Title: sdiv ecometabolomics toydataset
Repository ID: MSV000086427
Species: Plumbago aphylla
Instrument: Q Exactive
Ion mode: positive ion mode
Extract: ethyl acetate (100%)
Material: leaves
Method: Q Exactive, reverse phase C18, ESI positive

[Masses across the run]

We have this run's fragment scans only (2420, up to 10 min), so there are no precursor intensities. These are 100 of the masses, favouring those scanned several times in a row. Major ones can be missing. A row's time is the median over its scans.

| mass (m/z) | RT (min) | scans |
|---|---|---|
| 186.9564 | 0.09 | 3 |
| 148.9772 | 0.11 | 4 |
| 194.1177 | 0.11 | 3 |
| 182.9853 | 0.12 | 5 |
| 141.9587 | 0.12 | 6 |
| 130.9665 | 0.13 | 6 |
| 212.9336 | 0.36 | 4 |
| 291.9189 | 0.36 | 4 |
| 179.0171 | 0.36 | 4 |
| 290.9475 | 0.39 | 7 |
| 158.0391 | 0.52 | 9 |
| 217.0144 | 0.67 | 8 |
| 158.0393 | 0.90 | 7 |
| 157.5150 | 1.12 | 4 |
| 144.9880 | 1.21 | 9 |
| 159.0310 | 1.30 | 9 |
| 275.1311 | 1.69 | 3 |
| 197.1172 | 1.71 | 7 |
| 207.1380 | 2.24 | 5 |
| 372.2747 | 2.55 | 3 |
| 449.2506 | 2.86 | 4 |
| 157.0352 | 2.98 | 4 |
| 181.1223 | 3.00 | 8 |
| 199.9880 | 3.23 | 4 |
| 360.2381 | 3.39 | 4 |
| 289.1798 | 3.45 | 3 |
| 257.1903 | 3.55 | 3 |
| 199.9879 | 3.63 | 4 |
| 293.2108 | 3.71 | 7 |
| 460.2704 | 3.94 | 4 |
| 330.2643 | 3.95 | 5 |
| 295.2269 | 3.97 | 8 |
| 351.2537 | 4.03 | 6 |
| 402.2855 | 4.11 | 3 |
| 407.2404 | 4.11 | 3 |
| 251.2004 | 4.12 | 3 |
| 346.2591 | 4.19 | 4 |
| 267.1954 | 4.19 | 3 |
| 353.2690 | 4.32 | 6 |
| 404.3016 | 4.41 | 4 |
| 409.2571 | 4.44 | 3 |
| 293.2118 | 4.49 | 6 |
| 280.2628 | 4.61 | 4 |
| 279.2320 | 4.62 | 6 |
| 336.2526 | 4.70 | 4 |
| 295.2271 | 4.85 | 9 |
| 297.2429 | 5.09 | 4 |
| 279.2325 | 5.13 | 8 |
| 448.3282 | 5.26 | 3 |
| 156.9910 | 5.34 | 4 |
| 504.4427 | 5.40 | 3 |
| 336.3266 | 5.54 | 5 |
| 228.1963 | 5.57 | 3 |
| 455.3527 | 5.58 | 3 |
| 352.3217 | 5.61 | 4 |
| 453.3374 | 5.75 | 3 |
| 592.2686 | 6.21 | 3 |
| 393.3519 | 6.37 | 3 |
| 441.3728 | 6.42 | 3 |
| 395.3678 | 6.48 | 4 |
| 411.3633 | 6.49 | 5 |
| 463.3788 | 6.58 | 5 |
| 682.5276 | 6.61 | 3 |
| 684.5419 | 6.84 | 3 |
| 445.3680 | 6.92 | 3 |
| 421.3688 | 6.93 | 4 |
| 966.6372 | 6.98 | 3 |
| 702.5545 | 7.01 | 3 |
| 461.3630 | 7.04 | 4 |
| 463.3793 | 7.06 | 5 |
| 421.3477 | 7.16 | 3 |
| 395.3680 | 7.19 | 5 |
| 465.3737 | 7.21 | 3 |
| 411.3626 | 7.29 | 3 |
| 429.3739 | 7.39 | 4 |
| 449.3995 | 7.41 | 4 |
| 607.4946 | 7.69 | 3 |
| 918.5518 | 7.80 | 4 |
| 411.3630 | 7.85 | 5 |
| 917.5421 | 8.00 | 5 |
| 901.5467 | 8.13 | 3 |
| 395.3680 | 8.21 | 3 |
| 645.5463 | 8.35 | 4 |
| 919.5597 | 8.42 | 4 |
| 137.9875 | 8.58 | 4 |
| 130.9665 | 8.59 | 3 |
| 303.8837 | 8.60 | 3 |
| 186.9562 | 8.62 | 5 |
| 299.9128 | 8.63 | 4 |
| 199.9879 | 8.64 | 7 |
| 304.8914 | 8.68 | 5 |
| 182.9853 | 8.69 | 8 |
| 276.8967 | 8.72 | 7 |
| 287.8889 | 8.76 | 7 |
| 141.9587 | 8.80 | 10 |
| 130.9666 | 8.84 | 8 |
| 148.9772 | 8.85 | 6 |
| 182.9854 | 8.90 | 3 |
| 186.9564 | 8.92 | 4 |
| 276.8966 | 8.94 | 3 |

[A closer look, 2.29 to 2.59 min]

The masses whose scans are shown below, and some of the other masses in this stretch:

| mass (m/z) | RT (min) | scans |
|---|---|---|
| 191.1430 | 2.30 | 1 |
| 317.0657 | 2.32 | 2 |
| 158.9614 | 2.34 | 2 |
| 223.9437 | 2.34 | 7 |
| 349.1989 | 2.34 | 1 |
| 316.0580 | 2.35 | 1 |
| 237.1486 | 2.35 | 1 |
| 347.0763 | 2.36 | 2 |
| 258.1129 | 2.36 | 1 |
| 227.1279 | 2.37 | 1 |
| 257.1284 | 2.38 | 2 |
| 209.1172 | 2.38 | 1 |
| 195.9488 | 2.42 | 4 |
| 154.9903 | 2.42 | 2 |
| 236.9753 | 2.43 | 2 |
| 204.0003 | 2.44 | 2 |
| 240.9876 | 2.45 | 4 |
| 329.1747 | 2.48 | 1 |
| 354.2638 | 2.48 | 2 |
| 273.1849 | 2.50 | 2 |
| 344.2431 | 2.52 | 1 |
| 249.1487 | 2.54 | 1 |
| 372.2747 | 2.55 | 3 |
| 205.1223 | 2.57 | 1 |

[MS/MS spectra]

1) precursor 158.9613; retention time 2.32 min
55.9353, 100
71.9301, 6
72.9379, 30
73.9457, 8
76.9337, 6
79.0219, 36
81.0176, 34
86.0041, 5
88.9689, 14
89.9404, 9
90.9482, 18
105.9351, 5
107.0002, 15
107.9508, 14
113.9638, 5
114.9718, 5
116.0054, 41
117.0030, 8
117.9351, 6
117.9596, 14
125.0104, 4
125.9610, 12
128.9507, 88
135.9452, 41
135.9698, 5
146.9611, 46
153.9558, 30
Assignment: Likely salt cluster ion. Confidence 0.80.

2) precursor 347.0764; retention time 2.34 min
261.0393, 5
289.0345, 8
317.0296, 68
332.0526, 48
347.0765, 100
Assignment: Likely formula C17H14O8 ([M+H]+, ion C17H15O8+). Confidence 0.97. Class: Flavonoids.
Peak assignments:
  261.0393: C13H9O6+
  289.0345: C14H9O7+
  317.0296: C15H9O8+
  332.0526: C16H12O8+•
  347.0765: precursor

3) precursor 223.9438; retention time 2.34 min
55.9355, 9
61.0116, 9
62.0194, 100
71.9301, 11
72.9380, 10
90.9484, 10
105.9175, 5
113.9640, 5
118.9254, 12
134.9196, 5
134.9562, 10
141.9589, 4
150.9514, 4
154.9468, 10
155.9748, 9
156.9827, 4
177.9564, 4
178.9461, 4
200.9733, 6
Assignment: Likely inorganic or metal-containing ion. Confidence 0.80.

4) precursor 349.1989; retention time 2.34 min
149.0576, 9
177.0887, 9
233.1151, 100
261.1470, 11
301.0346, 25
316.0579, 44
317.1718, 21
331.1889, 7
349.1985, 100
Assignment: Ion formula probably C18H30NaO5+. Confidence 0.54.
Possible structures for C18H30O5 [M+Na]+ (probability):
  CCC=C(C)C=CCCCC1(OC)CC(C)C(CC(=O)O)OO1 0.06
  CCC=CC=CCCCC1(OC)CCC(C(C)C(=O)OC)OO1 0.04
  other 0.90
Peak assignments:
  149.0576: C7H10NaO2+
  177.0887: C9H14NaO2+
  233.1151: C12H18NaO3+
  261.1470: C14H22NaO3+
  317.1718: C17H26NaO4+
  331.1889: C18H28NaO4+
  349.1985: precursor

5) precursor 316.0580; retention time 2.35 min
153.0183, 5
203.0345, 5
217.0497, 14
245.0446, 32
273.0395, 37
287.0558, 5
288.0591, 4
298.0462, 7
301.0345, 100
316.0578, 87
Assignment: Tentative formulas, best first: C14H10N3O6+, score 0.28.

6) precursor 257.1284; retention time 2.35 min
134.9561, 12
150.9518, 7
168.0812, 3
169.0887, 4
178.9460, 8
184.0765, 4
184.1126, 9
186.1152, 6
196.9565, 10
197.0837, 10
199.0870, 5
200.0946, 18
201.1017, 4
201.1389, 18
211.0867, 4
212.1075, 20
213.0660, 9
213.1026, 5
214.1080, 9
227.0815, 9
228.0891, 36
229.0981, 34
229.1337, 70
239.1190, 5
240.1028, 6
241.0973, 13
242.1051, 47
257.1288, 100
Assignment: The ion is C15H17N2O2+. Confidence 1.00.
Peak assignments:
  168.0812: C12H10N+
  184.0765: C12H10NO+
  184.1126: C13H14N+
  197.0837: C13H11NO+•
  199.0870: C12H11N2O+
  200.0946: C12H12N2O+•
  201.1017: C12H13N2O+
  201.1389: C13H17N2+
  211.0867: C13H11N2O+
  212.1075: C14H14NO+
  213.0660: C12H9N2O2+
  213.1026: C13H13N2O+
  227.0815: C13H11N2O2+
  228.0891: C13H12N2O2+•
  229.0981: C13H13N2O2+
  229.1337: C14H17N2O+
  239.1190: C15H15N2O+
  240.1028: C15H14NO2+
  241.0973: C14H13N2O2+
  242.1051: C14H14N2O2+•
  257.1288: precursor

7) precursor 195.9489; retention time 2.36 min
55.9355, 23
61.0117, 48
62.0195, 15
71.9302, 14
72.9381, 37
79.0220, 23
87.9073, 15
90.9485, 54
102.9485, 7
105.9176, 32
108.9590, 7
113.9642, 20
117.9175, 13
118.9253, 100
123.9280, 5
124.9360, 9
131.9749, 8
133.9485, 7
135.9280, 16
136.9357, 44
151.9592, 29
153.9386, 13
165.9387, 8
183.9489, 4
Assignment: Likely inorganic or metal-containing ion. Confidence 0.80.

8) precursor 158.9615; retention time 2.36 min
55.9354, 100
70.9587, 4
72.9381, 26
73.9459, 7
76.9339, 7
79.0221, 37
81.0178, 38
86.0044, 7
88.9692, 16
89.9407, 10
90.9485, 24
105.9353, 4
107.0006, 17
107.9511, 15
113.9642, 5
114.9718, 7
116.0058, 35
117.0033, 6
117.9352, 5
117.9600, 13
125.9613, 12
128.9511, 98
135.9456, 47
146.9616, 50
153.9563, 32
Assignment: Likely salt cluster ion. Confidence 0.80.

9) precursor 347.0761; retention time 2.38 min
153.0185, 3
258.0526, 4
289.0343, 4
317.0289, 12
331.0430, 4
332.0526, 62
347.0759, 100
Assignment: Tentatively Myricetin 3,4'-dimethyl ether, COc1c(O)cc(-c2oc3cc(O)cc(O)c3c(=O)c2OC)cc1O or a related isomer (C17H14O8, [M+H]+). Confidence 0.50.
Peak assignments:
  153.0185: C7H5O4+
  289.0343: C14H9O7+
  317.0289: C15H9O8+
  332.0526: C16H12O8+•
  347.0759: precursor

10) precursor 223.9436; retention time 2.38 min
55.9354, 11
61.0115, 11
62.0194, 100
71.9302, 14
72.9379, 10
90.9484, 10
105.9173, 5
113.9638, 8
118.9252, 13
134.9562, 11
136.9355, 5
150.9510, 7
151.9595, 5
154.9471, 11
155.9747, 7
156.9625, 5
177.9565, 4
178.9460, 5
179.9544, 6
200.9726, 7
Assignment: Likely inorganic or metal-containing ion. Confidence 0.80.

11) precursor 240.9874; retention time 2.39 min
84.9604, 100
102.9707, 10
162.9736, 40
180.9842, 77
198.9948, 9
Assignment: Likely inorganic or metal-containing ion. Confidence 0.80.

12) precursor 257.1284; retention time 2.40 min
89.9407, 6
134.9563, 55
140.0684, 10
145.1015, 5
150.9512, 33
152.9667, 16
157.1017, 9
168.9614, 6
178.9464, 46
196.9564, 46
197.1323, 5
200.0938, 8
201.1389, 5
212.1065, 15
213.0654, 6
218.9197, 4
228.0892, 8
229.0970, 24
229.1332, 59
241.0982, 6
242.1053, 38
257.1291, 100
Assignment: The ion is C15H17N2O2+. A better scan would help confirm this.

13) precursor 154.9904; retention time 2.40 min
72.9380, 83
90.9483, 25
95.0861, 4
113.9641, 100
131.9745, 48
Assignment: Likely inorganic or metal-containing ion. Confidence 0.80.

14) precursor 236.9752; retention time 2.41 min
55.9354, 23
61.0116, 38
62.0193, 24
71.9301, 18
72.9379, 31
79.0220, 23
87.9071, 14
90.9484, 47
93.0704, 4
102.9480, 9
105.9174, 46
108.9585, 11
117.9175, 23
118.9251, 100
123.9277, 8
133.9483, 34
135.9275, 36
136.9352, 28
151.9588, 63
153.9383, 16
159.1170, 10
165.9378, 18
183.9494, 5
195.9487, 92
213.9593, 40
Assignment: Likely inorganic or metal-containing ion. Confidence 0.80.

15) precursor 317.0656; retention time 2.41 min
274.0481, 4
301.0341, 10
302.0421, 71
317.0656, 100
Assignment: The ion is C16H13O7+. Confidence 1.00.
Peak assignments:
  301.0341: C15H9O7+
  302.0421: C15H10O7+•
  317.0656: precursor

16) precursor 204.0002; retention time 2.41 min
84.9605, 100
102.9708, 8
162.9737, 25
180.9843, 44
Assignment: Likely inorganic or metal-containing ion. Confidence 0.80.

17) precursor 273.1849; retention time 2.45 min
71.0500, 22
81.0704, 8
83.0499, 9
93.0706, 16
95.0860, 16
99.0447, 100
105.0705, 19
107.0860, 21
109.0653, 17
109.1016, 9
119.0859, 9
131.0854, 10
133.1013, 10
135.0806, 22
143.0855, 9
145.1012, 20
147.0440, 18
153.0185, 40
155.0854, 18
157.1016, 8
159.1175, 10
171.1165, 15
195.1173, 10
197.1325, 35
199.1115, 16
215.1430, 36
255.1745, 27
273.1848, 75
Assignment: The ion is C18H25O2+. Confidence 1.00.
Peak assignments:
  71.0500: C4H7O+
  81.0704: C6H9+
  83.0499: C5H7O+
  93.0706: C7H9+
  95.0860: C7H11+
  99.0447: C5H7O2+
  105.0705: C8H9+
  107.0860: C8H11+
  109.0653: C7H9O+
  109.1016: C8H13+
  119.0859: C9H11+
  131.0854: C10H11+
  135.0806: C9H11O+
  143.0855: C11H11+
  145.1012: C11H13+
  147.0440: C9H7O2+
  155.0854: C12H11+
  157.1016: C12H13+
  159.1175: C12H15+
  171.1165: C13H15+
  195.1173: C15H15+
  197.1325: C15H17+
  199.1115: C14H15O+
  215.1430: C15H19O+
  255.1745: C18H23O+
  273.1848: precursor

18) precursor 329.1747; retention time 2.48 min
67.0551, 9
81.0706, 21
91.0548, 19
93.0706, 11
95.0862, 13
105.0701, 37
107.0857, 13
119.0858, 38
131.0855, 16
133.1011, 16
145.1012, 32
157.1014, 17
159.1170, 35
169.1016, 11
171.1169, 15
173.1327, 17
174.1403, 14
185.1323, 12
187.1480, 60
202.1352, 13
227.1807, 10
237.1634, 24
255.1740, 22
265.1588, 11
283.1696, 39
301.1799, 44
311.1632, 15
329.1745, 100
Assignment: The ion is C20H25O4+. Confidence 0.98.
Peak assignments:
  67.0551: C5H7+
  81.0706: C6H9+
  91.0548: C7H7+
  93.0706: C7H9+
  95.0862: C7H11+
  105.0701: C8H9+
  107.0857: C8H11+
  119.0858: C9H11+
  131.0855: C10H11+
  145.1012: C11H13+
  157.1014: C12H13+
  159.1170: C12H15+
  169.1016: C13H13+
  171.1169: C13H15+
  173.1327: C13H17+
  174.1403: C13H18+•
  185.1323: C14H17+
  187.1480: C14H19+
  202.1352: C14H18O+•
  227.1807: C17H23+
  237.1634: C18H21+
  255.1740: C18H23O+
  265.1588: C19H21O+
  283.1696: C19H23O2+
  301.1799: C19H25O3+
  311.1632: C20H23O3+
  329.1745: precursor

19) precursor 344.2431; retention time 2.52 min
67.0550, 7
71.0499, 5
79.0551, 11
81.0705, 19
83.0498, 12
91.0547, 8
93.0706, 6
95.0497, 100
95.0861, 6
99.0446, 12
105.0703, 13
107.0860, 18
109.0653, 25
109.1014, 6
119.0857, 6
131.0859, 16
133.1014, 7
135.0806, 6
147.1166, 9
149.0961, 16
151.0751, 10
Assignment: Likely formula C18H30O5 ([M+NH4]+, ion C18H34NO5+). Confidence 0.98.
Peak assignments:
  67.0550: C5H7+
  71.0499: C4H7O+
  79.0551: C6H7+
  81.0705: C6H9+
  83.0498: C5H7O+
  91.0547: C7H7+
  93.0706: C7H9+
  95.0497: C6H7O+
  95.0861: C7H11+
  99.0446: C5H7O2+
  105.0703: C8H9+
  107.0860: C8H11+
  109.0653: C7H9O+
  109.1014: C8H13+
  119.0857: C9H11+
  131.0859: C10H11+
  135.0806: C9H11O+
  147.1166: C11H15+
  149.0961: C10H13O+
  151.0751: C9H11O2+

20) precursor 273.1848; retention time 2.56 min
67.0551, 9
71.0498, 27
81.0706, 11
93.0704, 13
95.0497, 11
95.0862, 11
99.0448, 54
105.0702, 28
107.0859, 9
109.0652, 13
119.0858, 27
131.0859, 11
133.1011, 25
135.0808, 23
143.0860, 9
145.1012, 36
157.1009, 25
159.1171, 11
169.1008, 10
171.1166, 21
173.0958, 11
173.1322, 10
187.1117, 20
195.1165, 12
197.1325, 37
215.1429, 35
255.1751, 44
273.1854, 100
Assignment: The ion is C18H25O2+. Confidence 1.00.
Peak assignments:
  67.0551: C5H7+
  71.0498: C4H7O+
  81.0706: C6H9+
  93.0704: C7H9+
  95.0497: C6H7O+
  95.0862: C7H11+
  99.0448: C5H7O2+
  105.0702: C8H9+
  107.0859: C8H11+
  109.0652: C7H9O+
  119.0858: C9H11+
  131.0859: C10H11+
  135.0808: C9H11O+
  143.0860: C11H11+
  145.1012: C11H13+
  157.1009: C12H13+
  159.1171: C12H15+
  169.1008: C13H13+
  171.1166: C13H15+
  173.0958: C12H13O+
  173.1322: C13H17+
  187.1117: C13H15O+
  195.1165: C15H15+
  197.1325: C15H17+
  215.1429: C15H19O+
  255.1751: C18H23O+
  273.1854: precursor

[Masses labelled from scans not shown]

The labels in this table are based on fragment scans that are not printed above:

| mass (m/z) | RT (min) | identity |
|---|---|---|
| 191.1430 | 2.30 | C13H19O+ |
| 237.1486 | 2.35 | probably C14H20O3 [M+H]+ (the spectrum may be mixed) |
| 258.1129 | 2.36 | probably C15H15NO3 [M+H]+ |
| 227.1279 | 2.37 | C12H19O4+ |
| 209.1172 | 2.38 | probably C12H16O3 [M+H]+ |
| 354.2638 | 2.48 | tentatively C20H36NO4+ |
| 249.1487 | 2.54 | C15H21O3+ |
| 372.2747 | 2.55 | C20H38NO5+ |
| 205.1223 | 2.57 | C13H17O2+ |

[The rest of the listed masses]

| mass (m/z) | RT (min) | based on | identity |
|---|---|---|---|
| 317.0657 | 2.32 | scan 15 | C16H13O7+ |
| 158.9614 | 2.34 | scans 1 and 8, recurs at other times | probably a salt cluster ion (perhaps background, or a peak's tail) |
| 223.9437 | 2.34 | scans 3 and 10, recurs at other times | probably an inorganic or metal-containing ion (perhaps background, or a peak's tail) |
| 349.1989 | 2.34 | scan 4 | tentatively C18H30NaO5+ |
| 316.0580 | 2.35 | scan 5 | no label |
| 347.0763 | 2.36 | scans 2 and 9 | tentatively Myricetin 3,4'-dimethyl ether or an isomer, C17H14O8 [M+H]+ |
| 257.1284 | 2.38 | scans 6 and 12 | C15H17N2O2+ |
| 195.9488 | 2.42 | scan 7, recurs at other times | probably an inorganic or metal-containing ion (perhaps background, or a peak's tail) |
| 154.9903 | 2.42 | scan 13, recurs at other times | probably an inorganic or metal-containing ion (perhaps background, or a peak's tail) |
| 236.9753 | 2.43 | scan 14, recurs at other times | probably an inorganic or metal-containing ion (perhaps background, or a peak's tail) |
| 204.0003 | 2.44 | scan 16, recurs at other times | probably an inorganic or metal-containing ion (perhaps background, or a peak's tail) |
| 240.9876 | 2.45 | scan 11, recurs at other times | probably an inorganic or metal-containing ion (perhaps background, or a peak's tail) |
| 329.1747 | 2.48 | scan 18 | C20H25O4+ |
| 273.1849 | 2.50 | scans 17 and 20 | C18H25O2+ |
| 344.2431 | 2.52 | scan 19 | probably C18H30O5 [M+NH4]+ |